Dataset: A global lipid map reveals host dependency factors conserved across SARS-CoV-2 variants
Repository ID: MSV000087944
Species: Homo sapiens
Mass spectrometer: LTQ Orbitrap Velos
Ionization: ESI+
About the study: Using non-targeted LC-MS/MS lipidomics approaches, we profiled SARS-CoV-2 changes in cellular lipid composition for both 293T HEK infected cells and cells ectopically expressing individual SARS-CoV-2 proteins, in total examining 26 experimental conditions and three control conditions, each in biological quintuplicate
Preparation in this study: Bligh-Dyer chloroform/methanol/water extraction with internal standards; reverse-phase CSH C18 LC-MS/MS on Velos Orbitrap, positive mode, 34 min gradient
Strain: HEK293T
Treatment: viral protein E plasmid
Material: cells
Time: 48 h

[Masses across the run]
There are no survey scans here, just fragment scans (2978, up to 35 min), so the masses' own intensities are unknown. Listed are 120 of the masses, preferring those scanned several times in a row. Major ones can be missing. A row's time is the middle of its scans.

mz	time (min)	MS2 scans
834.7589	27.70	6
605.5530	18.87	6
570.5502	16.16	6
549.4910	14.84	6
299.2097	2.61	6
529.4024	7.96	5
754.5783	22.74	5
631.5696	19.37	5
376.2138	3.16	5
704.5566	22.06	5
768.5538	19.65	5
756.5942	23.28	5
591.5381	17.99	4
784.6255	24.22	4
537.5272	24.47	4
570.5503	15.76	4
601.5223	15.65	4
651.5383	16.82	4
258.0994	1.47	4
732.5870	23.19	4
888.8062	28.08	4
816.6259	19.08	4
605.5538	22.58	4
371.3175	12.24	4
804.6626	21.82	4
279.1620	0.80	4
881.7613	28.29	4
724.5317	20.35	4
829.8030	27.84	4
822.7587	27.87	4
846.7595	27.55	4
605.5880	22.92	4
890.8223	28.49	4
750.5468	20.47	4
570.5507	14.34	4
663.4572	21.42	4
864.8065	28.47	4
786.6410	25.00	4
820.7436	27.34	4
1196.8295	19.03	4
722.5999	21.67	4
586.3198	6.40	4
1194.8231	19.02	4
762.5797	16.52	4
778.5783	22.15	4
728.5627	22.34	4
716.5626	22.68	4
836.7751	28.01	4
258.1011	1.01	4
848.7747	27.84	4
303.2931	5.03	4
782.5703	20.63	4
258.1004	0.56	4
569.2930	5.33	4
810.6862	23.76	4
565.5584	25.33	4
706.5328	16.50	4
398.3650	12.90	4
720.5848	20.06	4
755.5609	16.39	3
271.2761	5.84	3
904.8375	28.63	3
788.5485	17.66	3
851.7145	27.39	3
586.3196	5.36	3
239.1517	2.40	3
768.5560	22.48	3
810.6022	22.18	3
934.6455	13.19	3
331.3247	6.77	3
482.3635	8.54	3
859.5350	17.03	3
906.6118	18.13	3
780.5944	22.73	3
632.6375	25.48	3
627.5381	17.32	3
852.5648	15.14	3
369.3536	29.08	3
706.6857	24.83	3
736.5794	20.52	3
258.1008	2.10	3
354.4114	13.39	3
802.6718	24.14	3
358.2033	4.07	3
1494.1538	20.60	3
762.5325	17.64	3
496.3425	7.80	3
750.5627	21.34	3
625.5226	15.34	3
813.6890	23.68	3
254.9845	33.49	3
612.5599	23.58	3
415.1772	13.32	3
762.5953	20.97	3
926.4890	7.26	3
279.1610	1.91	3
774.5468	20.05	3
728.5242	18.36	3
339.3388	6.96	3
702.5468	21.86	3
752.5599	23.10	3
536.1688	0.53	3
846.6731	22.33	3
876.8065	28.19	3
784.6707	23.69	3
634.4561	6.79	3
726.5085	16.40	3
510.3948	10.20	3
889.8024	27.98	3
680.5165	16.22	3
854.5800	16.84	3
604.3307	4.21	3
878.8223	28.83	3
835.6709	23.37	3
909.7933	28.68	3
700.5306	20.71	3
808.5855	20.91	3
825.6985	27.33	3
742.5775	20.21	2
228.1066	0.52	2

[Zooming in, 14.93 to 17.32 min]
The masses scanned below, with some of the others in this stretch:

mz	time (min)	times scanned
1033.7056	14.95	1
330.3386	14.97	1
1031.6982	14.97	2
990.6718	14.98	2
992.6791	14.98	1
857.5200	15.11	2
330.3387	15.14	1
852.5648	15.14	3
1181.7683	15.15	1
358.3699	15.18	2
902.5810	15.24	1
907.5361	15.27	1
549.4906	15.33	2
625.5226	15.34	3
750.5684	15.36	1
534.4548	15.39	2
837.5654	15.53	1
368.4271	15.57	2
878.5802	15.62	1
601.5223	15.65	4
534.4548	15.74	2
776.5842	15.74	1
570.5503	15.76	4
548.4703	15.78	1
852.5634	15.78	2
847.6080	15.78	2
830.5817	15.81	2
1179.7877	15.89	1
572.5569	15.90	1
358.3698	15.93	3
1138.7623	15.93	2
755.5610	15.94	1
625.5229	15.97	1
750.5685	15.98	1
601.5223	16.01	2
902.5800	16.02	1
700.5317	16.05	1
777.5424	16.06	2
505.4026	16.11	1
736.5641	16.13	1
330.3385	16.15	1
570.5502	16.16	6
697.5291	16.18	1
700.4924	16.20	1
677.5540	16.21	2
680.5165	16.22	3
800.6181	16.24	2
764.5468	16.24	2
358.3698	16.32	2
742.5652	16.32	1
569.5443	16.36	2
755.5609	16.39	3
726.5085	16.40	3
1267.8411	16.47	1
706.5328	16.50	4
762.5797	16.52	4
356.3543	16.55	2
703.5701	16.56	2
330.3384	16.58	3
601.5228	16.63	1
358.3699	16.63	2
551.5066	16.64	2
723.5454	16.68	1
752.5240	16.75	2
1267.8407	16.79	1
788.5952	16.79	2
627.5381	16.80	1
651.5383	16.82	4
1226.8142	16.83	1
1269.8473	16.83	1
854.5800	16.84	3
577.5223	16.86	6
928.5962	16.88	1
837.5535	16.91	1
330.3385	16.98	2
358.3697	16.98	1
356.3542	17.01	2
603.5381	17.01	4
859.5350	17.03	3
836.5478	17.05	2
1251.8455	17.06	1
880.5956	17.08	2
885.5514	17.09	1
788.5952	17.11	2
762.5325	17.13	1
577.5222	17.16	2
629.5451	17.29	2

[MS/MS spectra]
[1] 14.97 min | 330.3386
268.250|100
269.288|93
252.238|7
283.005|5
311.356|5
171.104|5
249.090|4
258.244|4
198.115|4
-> Composition C20H44NO2+; not identified further. This scan alone may not settle the call. Some main peaks are unassigned, so the spectrum may be mixed.

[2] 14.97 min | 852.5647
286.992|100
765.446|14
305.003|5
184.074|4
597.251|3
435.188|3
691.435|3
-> Ion formula probably C43H83NO13P+. This ion alone may not settle the call.
Peak formulas, by exact mass: 286.992 C9H5NO10+•; 184.074 C5H15NO4P+

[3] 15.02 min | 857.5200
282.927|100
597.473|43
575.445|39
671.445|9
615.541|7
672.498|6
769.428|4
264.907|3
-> Ion formula probably C43H79NaO13P+. This scan alone may not settle the call. Some main peaks are unassigned, so the spectrum may be mixed.

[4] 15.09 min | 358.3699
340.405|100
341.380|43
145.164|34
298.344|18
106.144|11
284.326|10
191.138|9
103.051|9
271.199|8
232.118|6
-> Ion formula probably C22H48NO2+. Some main peaks are unassigned, so the spectrum may be mixed.

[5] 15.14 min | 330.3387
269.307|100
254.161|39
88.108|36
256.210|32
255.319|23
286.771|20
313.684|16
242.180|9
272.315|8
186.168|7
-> Ion formula probably C20H44NO2+. Some main peaks are unassigned, so the spectrum may be mixed.

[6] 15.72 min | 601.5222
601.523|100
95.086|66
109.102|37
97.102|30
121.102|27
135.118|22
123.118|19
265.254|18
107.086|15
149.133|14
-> C39H69O4+; most likely C39H70O5 as [M+H-H2O]+. No structure assigned. Likely class: Glycerolipids.
Peak formulas, by exact mass: 601.523 C39H69O4+ (precursor); 265.254 C18H33O+; 149.133 C11H17+; 135.118 C10H15+; 123.118 C9H15+; 121.102 C9H13+; 109.102 C8H13+; 107.086 C8H11+; 97.102 C7H13+; 95.086 C7H11+

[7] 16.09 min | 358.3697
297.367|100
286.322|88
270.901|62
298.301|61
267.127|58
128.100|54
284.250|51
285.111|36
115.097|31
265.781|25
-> Ion formula probably C22H48NO2+. Some main peaks are unassigned, so the spectrum may be mixed.

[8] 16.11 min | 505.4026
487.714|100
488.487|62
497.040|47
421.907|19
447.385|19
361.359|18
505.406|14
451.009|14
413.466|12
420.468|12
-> Ion formula probably C30H53N2O4+. This scan alone may not settle the call. Some main peaks are unassigned, so the spectrum may be mixed.

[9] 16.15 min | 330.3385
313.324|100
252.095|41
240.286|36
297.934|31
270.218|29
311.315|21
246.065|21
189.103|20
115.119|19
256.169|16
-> Ion formula probably C20H44NO2+. Some main peaks are unassigned, so the spectrum may be mixed.

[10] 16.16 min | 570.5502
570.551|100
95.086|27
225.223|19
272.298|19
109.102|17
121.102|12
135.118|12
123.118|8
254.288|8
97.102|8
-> Fragments with one fitting formula: 135.118 C10H15+, 123.118 C9H15+, 121.102 C9H13+, 109.102 C8H13+, 97.102 C7H13+, 95.086 C7H11+.

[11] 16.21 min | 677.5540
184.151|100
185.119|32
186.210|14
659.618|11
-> Ion formula probably C45H73O4+. This scan alone may not settle the call. Some main peaks are unassigned, so the spectrum may be mixed.

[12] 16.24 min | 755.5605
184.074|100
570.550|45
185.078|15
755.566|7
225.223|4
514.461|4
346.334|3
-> Tentative formulas, best first: C45H75N2O7+ 0.17.

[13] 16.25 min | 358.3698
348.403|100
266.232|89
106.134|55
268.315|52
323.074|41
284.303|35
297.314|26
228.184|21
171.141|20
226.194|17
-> Composition C22H48NO2+; not identified further.

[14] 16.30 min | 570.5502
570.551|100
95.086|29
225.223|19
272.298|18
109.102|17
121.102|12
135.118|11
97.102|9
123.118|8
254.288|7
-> Fragments with one fitting formula: 135.118 C10H15+, 123.118 C9H15+, 121.102 C9H13+, 109.102 C8H13+, 97.102 C7H13+, 95.086 C7H11+.

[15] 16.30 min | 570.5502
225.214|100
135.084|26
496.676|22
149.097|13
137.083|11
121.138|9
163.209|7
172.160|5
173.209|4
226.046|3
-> Fragments with one fitting formula: 149.097 C10H13O+, 137.083 C6H9N4+.

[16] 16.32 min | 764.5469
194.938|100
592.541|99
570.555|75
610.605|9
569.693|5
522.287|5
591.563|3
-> Ion formula probably C40H79NO10P+. This scan alone may not settle the call.

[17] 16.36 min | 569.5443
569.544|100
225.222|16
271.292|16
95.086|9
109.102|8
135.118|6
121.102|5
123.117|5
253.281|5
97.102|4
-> Fragments with one fitting formula: 135.118 C10H15+, 123.117 C9H15+, 121.102 C9H13+, 109.102 C8H13+, 95.086 C7H11+.

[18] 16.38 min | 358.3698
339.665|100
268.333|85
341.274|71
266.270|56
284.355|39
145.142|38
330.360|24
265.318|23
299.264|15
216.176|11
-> Ion formula probably C22H48NO2+.

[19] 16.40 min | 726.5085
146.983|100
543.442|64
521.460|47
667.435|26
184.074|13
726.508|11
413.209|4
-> C38H74NNaO8P+; most likely C38H74NO8P as [M+Na]+. No structure assigned. Likely class: Glycerophospholipids.
Peak formulas, by exact mass: 726.508 C38H74NNaO8P+ (precursor); 667.435 C35H65NaO8P+; 543.442 C33H60NaO4+; 521.460 C33H61O4+; 146.983 C2H5NaO4P+

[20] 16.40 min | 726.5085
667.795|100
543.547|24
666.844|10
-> Ion formula probably C38H74NNaO8P+. This scan alone may not settle the call. Some main peaks are unassigned, so the spectrum may be mixed.

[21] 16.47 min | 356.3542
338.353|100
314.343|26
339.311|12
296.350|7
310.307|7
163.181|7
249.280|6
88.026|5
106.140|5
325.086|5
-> Composition C22H46NO2+; not identified further. Some main peaks are unassigned, so the spectrum may be mixed.

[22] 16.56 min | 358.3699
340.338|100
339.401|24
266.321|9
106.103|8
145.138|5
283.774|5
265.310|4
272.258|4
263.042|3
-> Ion formula probably C22H48NO2+. This scan alone may not settle the call.

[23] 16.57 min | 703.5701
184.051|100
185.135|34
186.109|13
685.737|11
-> Ion formula probably C47H75O4+. This scan alone may not settle the call.

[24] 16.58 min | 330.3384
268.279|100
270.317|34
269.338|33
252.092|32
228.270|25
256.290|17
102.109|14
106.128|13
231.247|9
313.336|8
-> Composition C20H44NO2+; not identified further. Some main peaks are unassigned, so the spectrum may be mixed.

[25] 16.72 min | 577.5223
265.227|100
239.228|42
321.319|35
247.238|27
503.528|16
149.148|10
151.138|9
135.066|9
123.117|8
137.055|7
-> Composition C37H69O4+; not identified further. This scan alone may not settle the call. Some main peaks are unassigned, so the spectrum may be mixed.

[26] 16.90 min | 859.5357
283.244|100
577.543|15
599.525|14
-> Ion formula probably C43H81NaO13P+. This scan alone may not settle the call.
Peak formulas, by exact mass: 283.244 C21H31+

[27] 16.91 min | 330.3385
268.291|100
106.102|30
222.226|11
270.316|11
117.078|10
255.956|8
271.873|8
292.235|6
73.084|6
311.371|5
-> Ion formula probably C20H44NO2+. Some main peaks are unassigned, so the spectrum may be mixed.

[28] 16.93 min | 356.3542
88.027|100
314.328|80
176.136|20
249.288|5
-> Composition C22H46NO2+; not identified further. Some main peaks are unassigned, so the spectrum may be mixed.

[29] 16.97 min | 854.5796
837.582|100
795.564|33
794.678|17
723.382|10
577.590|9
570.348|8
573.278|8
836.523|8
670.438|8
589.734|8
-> Ion formula probably C43H85NO13P+. This scan alone may not settle the call. Some main peaks are unassigned, so the spectrum may be mixed.

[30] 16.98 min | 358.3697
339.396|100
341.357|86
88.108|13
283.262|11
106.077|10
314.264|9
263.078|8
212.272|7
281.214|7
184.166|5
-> Ion formula probably C22H48NO2+.

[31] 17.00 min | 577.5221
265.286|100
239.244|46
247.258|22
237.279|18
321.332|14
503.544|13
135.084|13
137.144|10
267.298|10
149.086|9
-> Ion formula probably C37H69O4+. This scan alone may not settle the call. Some main peaks are unassigned, so the spectrum may be mixed.

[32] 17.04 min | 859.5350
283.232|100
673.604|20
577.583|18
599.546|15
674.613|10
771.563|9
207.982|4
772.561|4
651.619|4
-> Ion formula probably C43H81NaO13P+. This scan alone may not settle the call. Some main peaks are unassigned, so the spectrum may be mixed.

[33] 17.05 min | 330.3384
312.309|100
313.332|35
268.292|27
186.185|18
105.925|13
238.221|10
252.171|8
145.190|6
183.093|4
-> Ion formula probably C20H44NO2+. Some main peaks are unassigned, so the spectrum may be mixed.

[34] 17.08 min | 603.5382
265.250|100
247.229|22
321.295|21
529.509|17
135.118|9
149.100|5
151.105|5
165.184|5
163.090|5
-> Ion formula probably C39H71O4+. Some main peaks are unassigned, so the spectrum may be mixed.

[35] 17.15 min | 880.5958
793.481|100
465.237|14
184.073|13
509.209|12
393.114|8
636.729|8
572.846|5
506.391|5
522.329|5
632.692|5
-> Ion formula probably C45H87NO13P+. This scan alone may not settle the call.

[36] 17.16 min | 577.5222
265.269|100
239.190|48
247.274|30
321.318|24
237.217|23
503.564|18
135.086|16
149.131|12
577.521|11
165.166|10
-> Ion formula probably C37H69O4+. Some main peaks are unassigned, so the spectrum may be mixed.

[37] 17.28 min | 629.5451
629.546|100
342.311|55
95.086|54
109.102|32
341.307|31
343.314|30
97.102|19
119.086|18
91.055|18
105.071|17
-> Fragments with one fitting formula: 119.086 C9H11+, 109.102 C8H13+, 105.071 C8H9+, 97.102 C7H13+, 95.086 C7H11+, 91.055 C7H7+.

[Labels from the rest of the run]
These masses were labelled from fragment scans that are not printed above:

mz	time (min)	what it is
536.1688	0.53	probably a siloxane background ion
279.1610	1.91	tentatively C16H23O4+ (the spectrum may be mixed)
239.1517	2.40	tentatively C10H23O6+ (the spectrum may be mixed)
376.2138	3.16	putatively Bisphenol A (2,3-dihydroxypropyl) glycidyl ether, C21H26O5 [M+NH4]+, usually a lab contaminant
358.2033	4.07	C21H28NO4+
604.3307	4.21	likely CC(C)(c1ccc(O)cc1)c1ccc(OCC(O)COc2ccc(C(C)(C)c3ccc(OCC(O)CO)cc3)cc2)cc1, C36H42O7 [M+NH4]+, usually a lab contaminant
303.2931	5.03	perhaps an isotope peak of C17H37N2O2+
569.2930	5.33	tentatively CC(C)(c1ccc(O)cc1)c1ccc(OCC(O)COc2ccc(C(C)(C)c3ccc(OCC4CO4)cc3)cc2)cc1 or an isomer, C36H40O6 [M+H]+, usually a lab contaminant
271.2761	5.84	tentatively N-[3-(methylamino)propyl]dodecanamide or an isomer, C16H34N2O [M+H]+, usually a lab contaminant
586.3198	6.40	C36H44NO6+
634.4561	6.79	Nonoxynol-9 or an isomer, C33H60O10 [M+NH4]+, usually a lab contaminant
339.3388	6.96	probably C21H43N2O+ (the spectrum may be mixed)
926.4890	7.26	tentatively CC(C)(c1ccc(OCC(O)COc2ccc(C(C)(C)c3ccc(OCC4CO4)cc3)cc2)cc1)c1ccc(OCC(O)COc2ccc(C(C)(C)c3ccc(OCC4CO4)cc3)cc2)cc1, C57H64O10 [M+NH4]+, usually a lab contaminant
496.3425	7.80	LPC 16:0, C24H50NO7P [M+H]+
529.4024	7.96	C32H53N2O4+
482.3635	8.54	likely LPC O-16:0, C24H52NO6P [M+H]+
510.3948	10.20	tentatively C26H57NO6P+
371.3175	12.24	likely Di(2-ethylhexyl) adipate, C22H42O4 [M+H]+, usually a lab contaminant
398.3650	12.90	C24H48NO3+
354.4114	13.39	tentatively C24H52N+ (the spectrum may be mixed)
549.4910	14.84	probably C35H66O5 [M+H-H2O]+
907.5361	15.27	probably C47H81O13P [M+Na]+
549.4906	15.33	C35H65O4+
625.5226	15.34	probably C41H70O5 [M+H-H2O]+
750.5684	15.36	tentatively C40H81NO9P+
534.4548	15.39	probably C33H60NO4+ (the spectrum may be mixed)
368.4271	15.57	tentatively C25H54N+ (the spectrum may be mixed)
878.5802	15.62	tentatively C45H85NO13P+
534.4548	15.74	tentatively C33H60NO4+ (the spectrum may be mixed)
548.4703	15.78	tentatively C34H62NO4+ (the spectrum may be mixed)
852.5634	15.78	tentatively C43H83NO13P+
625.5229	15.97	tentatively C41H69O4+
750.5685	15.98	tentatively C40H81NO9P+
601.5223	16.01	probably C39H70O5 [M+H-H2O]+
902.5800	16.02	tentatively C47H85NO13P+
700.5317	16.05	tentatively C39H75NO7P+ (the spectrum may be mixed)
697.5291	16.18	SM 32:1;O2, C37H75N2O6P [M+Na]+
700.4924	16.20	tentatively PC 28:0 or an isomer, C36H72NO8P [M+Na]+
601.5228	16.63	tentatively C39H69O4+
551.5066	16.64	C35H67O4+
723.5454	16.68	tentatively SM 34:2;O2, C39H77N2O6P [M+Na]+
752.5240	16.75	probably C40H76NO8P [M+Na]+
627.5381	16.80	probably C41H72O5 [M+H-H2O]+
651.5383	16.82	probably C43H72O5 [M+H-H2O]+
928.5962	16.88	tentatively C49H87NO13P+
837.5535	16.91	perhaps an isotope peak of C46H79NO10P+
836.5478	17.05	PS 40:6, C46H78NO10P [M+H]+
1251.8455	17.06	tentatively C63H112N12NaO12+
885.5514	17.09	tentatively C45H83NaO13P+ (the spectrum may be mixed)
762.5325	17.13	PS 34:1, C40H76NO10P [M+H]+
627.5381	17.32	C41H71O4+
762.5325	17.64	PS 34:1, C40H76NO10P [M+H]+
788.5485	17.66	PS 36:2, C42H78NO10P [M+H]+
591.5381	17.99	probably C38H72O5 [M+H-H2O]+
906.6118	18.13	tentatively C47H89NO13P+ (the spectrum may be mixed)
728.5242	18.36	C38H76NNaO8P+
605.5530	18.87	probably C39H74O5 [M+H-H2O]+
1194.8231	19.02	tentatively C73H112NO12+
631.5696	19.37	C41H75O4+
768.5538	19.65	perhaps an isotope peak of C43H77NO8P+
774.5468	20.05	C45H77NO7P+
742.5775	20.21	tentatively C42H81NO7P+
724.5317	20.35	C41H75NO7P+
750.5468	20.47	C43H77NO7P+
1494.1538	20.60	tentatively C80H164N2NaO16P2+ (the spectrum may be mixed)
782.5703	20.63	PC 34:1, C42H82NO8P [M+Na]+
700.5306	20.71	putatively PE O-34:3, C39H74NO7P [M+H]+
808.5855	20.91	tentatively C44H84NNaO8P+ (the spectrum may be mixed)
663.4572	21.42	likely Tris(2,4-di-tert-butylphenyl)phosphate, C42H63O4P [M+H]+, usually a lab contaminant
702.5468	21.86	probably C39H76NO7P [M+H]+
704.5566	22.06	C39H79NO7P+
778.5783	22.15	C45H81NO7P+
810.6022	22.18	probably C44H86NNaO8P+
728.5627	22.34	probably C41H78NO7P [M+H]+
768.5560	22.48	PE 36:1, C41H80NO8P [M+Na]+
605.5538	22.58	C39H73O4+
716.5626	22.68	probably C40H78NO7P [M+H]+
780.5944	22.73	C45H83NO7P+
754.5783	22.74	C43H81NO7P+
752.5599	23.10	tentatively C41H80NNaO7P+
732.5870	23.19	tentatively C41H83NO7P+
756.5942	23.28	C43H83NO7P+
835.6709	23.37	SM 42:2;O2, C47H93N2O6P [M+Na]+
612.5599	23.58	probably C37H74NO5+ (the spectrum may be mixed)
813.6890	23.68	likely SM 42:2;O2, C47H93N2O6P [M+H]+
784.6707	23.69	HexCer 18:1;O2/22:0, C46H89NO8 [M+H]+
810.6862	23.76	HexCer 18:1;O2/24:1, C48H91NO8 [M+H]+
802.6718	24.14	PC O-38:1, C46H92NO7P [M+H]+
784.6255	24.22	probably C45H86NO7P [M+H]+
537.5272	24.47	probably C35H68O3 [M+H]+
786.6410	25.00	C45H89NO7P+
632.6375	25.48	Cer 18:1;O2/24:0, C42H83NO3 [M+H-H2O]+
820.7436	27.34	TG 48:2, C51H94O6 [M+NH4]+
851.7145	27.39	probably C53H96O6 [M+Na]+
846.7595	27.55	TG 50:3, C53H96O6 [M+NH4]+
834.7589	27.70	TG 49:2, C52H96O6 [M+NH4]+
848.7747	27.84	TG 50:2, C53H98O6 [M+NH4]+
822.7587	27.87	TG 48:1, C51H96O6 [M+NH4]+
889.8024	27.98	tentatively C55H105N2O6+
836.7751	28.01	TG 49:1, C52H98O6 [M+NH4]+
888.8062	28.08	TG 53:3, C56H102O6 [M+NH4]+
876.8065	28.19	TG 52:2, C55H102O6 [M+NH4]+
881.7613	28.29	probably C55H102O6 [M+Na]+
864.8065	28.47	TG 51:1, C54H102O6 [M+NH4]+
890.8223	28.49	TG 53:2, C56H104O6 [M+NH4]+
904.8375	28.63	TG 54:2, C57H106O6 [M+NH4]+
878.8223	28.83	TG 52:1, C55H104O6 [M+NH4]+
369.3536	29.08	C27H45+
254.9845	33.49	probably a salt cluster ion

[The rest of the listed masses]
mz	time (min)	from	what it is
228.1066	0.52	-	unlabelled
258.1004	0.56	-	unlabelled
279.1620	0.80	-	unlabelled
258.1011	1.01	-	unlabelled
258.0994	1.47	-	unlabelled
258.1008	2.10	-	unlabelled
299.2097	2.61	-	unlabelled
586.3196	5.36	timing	probably [M+NH4]+ of the molecule that gives 569.2930 (C36H40O6), usually a lab contaminant
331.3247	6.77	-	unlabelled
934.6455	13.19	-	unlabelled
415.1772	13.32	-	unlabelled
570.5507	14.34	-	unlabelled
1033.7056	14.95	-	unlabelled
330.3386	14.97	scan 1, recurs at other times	probably C20H44NO2+ (the spectrum may be mixed) (perhaps background, or a peak's tail)
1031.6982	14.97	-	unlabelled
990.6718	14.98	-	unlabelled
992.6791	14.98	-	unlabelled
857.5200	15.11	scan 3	tentatively C43H79NaO13P+ (the spectrum may be mixed)
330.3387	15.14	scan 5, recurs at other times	tentatively C20H44NO2+ (the spectrum may be mixed) (perhaps background, or a peak's tail)
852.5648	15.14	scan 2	tentatively C43H83NO13P+
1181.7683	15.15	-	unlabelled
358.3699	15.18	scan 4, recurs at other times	tentatively C22H48NO2+ (the spectrum may be mixed) (perhaps background, or a peak's tail)
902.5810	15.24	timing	probably [M+NH4]+ of the molecule that gives 907.5361 (C47H81O13P)
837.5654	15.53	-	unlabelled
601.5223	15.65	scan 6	probably C39H70O5 [M+H-H2O]+
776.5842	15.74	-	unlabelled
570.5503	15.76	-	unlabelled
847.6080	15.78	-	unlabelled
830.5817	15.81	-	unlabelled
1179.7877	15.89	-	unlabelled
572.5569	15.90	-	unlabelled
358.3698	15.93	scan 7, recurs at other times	tentatively C22H48NO2+ (the spectrum may be mixed) (perhaps background, or a peak's tail)
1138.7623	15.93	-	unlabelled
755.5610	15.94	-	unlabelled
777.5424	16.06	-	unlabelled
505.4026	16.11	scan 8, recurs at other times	tentatively C30H53N2O4+ (the spectrum may be mixed) (perhaps background, or a peak's tail)
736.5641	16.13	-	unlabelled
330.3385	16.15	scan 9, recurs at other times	tentatively C20H44NO2+ (the spectrum may be mixed) (perhaps background, or a peak's tail)
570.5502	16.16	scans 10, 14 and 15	unlabelled
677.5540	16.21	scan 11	tentatively C45H73O4+ (the spectrum may be mixed)
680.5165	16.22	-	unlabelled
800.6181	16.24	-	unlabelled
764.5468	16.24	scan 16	tentatively C40H79NO10P+
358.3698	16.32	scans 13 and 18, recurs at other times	probably C22H48NO2+ (perhaps background, or a peak's tail)
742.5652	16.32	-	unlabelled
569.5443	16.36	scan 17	unlabelled
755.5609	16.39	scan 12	unlabelled
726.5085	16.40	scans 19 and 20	probably C38H74NO8P [M+Na]+
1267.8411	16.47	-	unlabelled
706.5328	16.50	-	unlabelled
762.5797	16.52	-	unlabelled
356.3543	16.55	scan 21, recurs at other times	probably C22H46NO2+ (the spectrum may be mixed) (perhaps background, or a peak's tail)
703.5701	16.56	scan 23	tentatively C47H75O4+
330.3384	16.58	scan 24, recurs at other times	probably C20H44NO2+ (the spectrum may be mixed) (perhaps background, or a peak's tail)
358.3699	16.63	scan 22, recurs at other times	tentatively C22H48NO2+ (perhaps background, or a peak's tail)
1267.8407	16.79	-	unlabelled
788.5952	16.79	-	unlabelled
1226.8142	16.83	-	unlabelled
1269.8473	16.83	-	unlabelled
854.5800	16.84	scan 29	tentatively C43H85NO13P+ (the spectrum may be mixed)
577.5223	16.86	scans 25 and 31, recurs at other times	probably C37H69O4+ (the spectrum may be mixed) (perhaps background, or a peak's tail)
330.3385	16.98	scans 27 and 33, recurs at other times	tentatively C20H44NO2+ (the spectrum may be mixed) (perhaps background, or a peak's tail)
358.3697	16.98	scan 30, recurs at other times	tentatively C22H48NO2+ (perhaps background, or a peak's tail)
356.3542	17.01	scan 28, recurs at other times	probably C22H46NO2+ (the spectrum may be mixed) (perhaps background, or a peak's tail)
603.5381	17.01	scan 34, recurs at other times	tentatively C39H71O4+ (the spectrum may be mixed) (perhaps background, or a peak's tail)
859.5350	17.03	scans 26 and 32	tentatively C43H81NaO13P+
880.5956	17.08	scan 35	tentatively C45H87NO13P+
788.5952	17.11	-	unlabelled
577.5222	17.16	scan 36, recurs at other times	tentatively C37H69O4+ (the spectrum may be mixed) (perhaps background, or a peak's tail)
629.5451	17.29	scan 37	unlabelled
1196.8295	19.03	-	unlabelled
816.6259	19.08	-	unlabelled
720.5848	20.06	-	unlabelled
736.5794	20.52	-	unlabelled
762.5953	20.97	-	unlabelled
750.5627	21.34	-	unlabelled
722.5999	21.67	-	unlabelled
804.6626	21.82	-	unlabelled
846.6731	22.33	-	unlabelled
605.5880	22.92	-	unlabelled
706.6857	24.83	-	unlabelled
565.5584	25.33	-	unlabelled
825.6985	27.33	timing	probably [M+Na]+ of the molecule that gives 820.7436 (TG 48:2)
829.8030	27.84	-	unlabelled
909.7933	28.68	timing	probably [M+Na]+ of the molecule that gives 904.8375 (TG 54:2)

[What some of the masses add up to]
- At 5.33 min, 2 masses probably come from one molecule, tentatively CC(C)(c1ccc(O)cc1)c1ccc(OCC(O)COc2ccc(C(C)(C)c3ccc(OCC4CO4)cc3)cc2)cc1 or an isomer (C36H40O6), usually a lab contaminant: 569.2930 [M+H]+ and 586.3196 [M+NH4]+.
- At 15.27 min, 2 masses probably come from one molecule, C47H81O13P: 907.5361 [M+Na]+ and 902.5810 [M+NH4]+.
- At 27.34 min, 2 masses probably come from one molecule, TG 48:2 (C51H94O6): 820.7436 [M+NH4]+ and 825.6985 [M+Na]+.
- At 28.63 min, 2 masses probably come from one molecule, TG 54:2 (C57H106O6): 904.8375 [M+NH4]+ and 909.7933 [M+Na]+.